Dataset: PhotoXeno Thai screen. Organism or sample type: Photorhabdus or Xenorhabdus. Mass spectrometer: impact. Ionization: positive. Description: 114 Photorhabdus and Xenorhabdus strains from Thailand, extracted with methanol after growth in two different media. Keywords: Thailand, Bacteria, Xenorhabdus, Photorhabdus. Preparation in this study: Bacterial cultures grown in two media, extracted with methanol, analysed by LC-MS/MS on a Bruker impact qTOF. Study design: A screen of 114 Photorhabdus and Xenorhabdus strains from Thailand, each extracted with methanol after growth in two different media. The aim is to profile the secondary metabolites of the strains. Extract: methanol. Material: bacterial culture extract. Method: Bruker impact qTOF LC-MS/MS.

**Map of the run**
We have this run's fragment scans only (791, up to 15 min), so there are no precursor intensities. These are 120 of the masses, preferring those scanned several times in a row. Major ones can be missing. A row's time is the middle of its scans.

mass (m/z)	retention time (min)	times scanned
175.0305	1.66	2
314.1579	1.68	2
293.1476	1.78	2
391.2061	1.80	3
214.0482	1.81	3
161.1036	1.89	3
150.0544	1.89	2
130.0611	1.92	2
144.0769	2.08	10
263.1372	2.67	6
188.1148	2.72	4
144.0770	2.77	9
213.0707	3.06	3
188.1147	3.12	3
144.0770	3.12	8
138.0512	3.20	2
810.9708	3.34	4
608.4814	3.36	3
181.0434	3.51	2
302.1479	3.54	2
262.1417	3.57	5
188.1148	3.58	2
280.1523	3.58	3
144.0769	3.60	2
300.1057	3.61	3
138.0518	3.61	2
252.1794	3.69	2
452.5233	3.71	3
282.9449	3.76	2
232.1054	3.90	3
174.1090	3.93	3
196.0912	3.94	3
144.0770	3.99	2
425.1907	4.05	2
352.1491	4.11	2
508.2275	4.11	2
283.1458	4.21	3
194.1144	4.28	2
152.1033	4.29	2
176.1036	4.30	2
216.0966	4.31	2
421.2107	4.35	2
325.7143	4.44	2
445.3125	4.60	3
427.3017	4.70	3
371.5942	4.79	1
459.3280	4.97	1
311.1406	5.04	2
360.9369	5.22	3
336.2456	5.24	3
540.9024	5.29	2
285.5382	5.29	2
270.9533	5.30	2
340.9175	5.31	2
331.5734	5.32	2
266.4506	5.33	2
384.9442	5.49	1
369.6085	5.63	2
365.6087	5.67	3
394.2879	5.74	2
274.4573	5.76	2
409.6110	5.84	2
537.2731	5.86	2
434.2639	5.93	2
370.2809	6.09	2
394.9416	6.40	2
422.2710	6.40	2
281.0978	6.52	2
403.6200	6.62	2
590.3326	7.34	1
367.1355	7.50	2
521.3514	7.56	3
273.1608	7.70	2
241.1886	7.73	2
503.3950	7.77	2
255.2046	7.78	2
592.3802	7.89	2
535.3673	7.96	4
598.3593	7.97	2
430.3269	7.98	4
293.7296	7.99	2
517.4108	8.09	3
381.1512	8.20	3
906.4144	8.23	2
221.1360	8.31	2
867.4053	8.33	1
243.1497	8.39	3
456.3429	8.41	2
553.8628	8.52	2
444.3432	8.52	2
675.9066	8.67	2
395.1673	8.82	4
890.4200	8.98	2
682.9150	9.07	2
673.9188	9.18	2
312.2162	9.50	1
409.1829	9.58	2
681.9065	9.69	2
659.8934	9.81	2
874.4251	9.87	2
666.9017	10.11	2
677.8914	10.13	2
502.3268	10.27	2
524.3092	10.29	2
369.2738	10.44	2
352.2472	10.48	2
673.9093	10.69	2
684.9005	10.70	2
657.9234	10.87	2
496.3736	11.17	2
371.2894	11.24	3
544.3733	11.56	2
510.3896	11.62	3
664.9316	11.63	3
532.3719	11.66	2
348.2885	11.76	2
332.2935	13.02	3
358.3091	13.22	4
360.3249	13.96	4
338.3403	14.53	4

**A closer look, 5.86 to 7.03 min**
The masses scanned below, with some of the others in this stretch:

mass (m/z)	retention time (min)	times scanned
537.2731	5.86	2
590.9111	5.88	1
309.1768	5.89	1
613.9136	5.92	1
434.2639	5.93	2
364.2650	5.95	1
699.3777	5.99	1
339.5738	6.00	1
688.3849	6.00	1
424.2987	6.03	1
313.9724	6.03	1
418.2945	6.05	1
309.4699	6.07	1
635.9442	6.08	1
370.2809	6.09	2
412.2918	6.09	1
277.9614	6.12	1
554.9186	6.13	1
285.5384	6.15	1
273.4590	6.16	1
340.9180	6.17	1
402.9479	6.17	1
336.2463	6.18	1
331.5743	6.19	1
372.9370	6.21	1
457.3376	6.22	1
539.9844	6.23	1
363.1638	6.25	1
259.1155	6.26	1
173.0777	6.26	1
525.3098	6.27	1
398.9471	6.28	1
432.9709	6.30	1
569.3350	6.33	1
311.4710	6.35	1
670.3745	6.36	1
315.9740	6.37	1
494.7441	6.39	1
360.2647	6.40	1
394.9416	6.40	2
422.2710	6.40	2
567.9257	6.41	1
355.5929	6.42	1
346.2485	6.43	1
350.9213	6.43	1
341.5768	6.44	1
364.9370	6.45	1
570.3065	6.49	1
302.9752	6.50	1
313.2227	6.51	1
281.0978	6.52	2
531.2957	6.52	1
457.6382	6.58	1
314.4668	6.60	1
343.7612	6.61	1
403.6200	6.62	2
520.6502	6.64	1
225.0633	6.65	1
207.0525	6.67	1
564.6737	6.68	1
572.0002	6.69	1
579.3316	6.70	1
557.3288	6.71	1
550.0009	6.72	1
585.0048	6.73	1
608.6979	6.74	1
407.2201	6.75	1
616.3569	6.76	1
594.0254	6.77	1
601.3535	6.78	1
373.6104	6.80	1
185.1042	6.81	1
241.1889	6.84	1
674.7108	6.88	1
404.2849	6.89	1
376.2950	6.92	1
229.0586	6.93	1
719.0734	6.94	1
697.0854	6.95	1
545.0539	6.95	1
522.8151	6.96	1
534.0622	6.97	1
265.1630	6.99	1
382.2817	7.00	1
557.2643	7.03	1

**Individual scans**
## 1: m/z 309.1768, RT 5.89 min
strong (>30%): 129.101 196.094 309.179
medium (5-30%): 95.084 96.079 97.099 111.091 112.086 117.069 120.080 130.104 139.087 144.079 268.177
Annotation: Ion formula probably C16H25N2O4+.
Peaks:
  95.084: C7H11+
  96.079: C6H10N+
  97.099: C7H13+
  111.091: C6H11N2+ loss of C10H14O4
  117.069: C9H9+ loss of C7H16N2O4
  120.080: C8H10N+ loss of C8H15NO4
  139.087: C7H11N2O+ loss of C9H14O3
  196.094: C10H14NO3+ loss of C6H11NO
  309.179: C16H25N2O4+ (precursor)

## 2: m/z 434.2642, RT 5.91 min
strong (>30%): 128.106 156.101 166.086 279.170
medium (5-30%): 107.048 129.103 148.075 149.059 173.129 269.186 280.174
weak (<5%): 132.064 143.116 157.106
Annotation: Ion C23H36N3O5+, likely [M+H]+ of C23H35N3O5; structure open.
Ranked candidates for C23H35N3O5 [M+H]+:
  CC(=O)NC(CC(C)C)C(=O)NC(CC(C)C)C(=O)NC(C=O)Cc1ccc(O)cc1 (in silico): 0.13
  other: 0.87
Peaks:
  107.048: C7H7O+
  128.106: C7H14NO+
  132.064: C5H10NO3+
  143.116: C7H15N2O+
  148.075: C9H10NO+
  149.059: C9H9O2+
  156.101: C8H14NO2+
  166.086: C9H12NO2+
  173.129: C8H17N2O2+

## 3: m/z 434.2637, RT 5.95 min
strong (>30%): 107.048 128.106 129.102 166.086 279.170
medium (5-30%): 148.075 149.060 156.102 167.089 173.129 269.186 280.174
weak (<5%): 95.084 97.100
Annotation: Ion C23H36N3O5+, likely [M+H]+ of C23H35N3O5; structure open. Class: Carboxylic acids and derivatives.
Ranked candidates for C23H35N3O5 [M+H]+:
  CC(=O)NC(CC(C)C)C(=O)NC(CC(C)C)C(=O)NC(C=O)Cc1ccc(O)cc1 (in silico): 0.13
  other: 0.87
Peaks:
  95.084: C7H11+
  97.100: C7H13+
  107.048: C7H7O+
  128.106: C7H14NO+
  148.075: C9H10NO+
  149.060: C9H9O2+
  156.102: C8H14NO2+
  166.086: C9H12NO2+
  173.129: C8H17N2O2+

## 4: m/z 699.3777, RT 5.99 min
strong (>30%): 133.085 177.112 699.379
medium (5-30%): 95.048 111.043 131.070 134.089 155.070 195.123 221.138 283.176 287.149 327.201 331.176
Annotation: Tentative formulas, best first: C32H59O16+ 0.23.

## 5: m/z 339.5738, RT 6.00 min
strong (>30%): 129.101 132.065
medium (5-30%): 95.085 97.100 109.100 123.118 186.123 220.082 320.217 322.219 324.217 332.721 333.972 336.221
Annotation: By mass alone: 123.118 C9H15+, 97.100 C7H13+.

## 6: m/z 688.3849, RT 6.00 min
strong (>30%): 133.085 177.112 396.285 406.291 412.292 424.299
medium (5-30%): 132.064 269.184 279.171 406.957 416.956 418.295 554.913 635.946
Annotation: Tentative formulas, best first: C34H58NO13+ 0.10.

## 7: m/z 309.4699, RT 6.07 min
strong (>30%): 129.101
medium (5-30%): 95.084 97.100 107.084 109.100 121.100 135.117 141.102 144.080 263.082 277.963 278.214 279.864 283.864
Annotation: By mass alone: 97.100 C7H13+.

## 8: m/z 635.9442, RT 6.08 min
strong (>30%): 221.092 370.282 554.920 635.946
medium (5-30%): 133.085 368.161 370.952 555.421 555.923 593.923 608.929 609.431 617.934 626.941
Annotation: Neutral losses: H2O to 617.934, HCN to 608.929.

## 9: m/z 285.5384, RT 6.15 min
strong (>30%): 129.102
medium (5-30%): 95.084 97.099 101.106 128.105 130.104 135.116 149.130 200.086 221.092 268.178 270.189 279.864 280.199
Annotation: Not annotated.

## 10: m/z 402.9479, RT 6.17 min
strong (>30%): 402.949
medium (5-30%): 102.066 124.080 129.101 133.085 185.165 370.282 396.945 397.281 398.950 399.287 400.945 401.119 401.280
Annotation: No annotation.

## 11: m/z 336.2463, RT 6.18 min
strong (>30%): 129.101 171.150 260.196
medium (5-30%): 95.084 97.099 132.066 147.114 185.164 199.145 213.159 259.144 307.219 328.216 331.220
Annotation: By mass alone: 171.150 C9H19N2O+, 97.099 C7H13+. Tentative formulas, best first: C15H34N3O5+ 0.10.

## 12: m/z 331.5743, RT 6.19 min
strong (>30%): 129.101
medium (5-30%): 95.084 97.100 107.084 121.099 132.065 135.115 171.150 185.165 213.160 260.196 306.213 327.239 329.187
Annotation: By mass alone: 97.100 C7H13+.

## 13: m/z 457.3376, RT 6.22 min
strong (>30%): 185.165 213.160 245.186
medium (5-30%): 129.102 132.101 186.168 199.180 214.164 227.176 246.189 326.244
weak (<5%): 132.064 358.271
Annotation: Ion C23H45N4O5+, likely [M+H]+ of C23H44N4O5; structure open.
Peaks:
  132.101: C6H14NO2+
  185.165: C10H21N2O+
  199.180: C11H23N2O+

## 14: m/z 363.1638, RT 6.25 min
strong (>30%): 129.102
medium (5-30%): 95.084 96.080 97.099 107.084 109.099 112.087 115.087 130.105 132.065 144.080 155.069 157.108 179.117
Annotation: By mass alone: 115.087 C5H11N2O+, 97.099 C7H13+. Tentative formulas, best first: C17H23N4O5+ 0.12.

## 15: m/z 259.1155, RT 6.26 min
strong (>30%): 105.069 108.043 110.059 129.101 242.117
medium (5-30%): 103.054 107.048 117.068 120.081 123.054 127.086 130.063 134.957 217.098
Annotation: Unknown.

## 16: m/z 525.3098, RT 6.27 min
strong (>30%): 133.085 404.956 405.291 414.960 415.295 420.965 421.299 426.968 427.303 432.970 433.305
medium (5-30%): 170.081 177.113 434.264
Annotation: No annotation.

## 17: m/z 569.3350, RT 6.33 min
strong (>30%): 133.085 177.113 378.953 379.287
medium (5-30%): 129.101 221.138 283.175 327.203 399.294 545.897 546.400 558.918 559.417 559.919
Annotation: Ion formula probably C31H45N4O6+. This ion alone may not settle the call.

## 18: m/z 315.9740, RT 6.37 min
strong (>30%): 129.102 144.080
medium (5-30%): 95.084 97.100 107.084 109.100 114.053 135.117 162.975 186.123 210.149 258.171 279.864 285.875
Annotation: By mass alone: 97.100 C7H13+.

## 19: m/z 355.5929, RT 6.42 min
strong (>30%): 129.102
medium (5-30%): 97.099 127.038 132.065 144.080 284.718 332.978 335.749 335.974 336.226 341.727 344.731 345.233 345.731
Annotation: By mass alone: 97.099 C7H13+.

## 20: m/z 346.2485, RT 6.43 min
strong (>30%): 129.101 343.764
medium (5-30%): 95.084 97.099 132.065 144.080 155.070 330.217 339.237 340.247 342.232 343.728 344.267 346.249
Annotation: By mass alone: 97.099 C7H13+.

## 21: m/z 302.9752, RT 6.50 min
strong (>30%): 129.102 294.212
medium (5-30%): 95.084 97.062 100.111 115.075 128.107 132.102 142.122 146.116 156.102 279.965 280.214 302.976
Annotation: By mass alone: 100.111 C6H14N+.

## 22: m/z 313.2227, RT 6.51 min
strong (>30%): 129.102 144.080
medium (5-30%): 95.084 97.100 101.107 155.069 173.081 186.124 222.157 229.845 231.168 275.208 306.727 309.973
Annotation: By mass alone: 101.107 C5H13N2+, 97.100 C7H13+. Tentative formulas, best first: C15H29N4O3+ 0.10.

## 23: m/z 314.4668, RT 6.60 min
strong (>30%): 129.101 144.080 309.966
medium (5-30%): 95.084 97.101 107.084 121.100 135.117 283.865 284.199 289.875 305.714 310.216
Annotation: By mass alone: 97.101 C7H13+.

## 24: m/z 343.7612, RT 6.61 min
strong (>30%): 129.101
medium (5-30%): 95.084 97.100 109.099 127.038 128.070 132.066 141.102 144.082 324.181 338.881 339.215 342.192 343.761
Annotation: By mass alone: 97.100 C7H13+.

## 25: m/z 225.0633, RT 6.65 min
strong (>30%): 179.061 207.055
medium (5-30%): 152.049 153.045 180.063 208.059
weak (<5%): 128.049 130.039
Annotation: C13H8N2O2, seen as [M+H]+; assigned to phenazine-1-carboxylic acid, O=C(O)c1cccc2nc3ccccc3nc12. Class: Diazanaphthalenes.
Ranked candidates for C13H8N2O2 [M+H]+:
  phenazine-1-carboxylic acid, O=C(O)c1cccc2nc3ccccc3nc12: 0.96
  other: 0.04
Peaks:
  152.049: C11H6N+ loss of C2H3NO2
  179.061: C12H7N2+ loss of CH2O2
  207.055: C13H7N2O+ loss of H2O

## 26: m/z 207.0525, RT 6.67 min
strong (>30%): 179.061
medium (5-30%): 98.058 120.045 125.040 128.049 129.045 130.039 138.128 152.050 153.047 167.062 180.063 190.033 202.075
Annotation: Appears at about the same time as scan 25, and together they fit one molecule, C13H8N2O2, as [M+H]+ there and [M+H-H2O]+ here. So this ion is probably C13H7N2O+.
Peaks:
  152.050: C11H6N+ loss of C2HNO
  179.061: C12H7N2+ loss of CO

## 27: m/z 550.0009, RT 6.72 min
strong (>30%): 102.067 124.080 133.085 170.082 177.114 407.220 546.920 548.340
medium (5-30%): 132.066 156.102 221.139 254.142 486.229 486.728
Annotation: By mass alone: 156.102 C8H14NO2+.

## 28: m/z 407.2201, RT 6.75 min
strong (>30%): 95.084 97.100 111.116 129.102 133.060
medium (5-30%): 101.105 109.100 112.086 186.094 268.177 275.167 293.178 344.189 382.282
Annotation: By mass alone: 111.116 C8H15+, 101.105 C5H13N2+, 97.100 C7H13+. Tentative formulas, best first: C18H35N2O6S+ 0.13.

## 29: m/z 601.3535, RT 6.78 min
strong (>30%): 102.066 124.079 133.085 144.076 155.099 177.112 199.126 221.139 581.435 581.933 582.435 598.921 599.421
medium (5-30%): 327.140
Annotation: No annotation.

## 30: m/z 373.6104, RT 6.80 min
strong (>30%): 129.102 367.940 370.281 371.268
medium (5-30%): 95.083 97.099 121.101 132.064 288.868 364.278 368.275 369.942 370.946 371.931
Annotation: By mass alone: 132.064 C5H10NO3+, 121.101 C9H13+, 97.099 C7H13+.

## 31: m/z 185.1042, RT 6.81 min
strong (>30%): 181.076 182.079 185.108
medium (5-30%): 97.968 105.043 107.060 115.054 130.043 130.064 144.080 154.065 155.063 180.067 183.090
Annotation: The ion is C12H13N2+. This scan alone may not settle the call. Much of the strong signal is not assigned to this ion.

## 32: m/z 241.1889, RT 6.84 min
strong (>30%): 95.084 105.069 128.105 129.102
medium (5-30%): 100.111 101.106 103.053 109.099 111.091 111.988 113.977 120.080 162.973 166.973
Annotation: By mass alone: 101.106 C5H13N2+, 100.111 C6H14N+. Tentative formulas, best first: C13H25N2O2+ 0.40.

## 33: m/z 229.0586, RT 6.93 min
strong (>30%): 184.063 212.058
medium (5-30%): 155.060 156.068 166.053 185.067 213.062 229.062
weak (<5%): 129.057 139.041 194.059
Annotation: Ion C12H9N2O3+, likely [M+H]+ of C12H8N2O3; structure open. Class: Diazanaphthalenes.
Ranked candidates for C12H8N2O3 [M+H]+:
  1,6-dihydroxyphenazin-5-ium-5-olate, [O-][n+]1c2cccc(O)c2nc2cccc(O)c21: 0.26
  3,6-dihydroxyphenazin-5-ium-5-olate, [O-][n+]1c2cc(O)ccc2nc2cccc(O)c21: 0.12
  other: 0.62
Peaks:
  155.060: C10H7N2+ loss of C2H2O3
  229.062: C12H9N2O3+ (precursor)

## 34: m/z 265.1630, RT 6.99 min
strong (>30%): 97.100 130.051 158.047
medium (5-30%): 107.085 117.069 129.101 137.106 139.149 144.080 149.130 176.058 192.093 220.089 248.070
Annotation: By mass alone: 139.149 C10H19+, 97.100 C7H13+. Tentative formulas, best first: C13H21N4O2+ 0.13.

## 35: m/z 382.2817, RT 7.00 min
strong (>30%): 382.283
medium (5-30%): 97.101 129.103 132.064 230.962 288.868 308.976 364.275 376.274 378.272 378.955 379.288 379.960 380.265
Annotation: By mass alone: 132.064 C5H10NO3+, 97.101 C7H13+.

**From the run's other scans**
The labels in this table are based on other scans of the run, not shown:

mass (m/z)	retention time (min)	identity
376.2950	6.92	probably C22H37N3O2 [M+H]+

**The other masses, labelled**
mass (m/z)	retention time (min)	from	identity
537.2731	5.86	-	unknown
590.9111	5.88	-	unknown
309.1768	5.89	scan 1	tentatively C16H25N2O4+
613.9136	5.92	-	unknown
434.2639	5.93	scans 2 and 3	probably C23H35N3O5 [M+H]+
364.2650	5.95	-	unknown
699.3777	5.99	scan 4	unknown
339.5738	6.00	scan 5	unknown
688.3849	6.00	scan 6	unknown
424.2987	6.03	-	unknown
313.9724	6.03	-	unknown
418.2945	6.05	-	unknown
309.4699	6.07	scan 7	unknown
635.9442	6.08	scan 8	unknown
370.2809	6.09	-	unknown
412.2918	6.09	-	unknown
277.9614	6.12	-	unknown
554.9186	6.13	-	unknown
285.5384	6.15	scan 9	unknown
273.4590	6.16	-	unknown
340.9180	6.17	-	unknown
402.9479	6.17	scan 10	unknown
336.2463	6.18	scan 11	unknown
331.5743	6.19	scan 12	unknown
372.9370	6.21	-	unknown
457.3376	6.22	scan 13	probably C23H44N4O5 [M+H]+
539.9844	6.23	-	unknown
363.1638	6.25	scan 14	unknown
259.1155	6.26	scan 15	unknown
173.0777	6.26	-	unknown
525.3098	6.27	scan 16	unknown
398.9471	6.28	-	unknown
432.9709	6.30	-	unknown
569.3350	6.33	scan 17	tentatively C31H45N4O6+
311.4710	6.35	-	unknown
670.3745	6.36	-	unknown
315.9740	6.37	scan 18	unknown
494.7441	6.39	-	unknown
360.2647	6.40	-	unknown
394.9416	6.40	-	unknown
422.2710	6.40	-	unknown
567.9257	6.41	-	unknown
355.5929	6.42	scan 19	unknown
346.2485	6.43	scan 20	unknown
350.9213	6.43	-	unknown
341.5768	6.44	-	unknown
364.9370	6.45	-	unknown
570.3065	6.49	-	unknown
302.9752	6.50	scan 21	unknown
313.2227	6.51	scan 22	unknown
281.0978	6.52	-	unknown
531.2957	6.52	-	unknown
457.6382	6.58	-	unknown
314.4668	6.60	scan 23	unknown
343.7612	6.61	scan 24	unknown
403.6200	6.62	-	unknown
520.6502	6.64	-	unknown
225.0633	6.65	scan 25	phenazine-1-carboxylic acid, C13H8N2O2 [M+H]+
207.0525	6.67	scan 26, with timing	probably [M+H-H2O]+ of the molecule that gives 225.0633 (phenazine-1-carboxylic acid)
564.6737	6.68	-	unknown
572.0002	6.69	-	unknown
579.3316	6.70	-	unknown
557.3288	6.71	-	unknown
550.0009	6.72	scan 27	unknown
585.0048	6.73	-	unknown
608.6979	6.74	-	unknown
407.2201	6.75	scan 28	unknown
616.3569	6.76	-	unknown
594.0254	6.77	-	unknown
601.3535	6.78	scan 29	unknown
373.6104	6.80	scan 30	unknown
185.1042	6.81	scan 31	probably C12H13N2+ (the spectrum may be mixed)
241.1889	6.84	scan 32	unknown
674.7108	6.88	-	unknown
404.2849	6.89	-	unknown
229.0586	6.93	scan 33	probably C12H8N2O3 [M+H]+
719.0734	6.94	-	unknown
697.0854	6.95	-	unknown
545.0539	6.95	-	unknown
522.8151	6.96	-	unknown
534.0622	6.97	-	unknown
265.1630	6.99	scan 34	unknown
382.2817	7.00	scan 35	unknown
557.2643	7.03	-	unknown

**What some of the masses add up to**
- At 6.65 min, 2 masses probably come from one molecule, phenazine-1-carboxylic acid (C13H8N2O2): 225.0633 [M+H]+ and 207.0525 [M+H-H2O]+.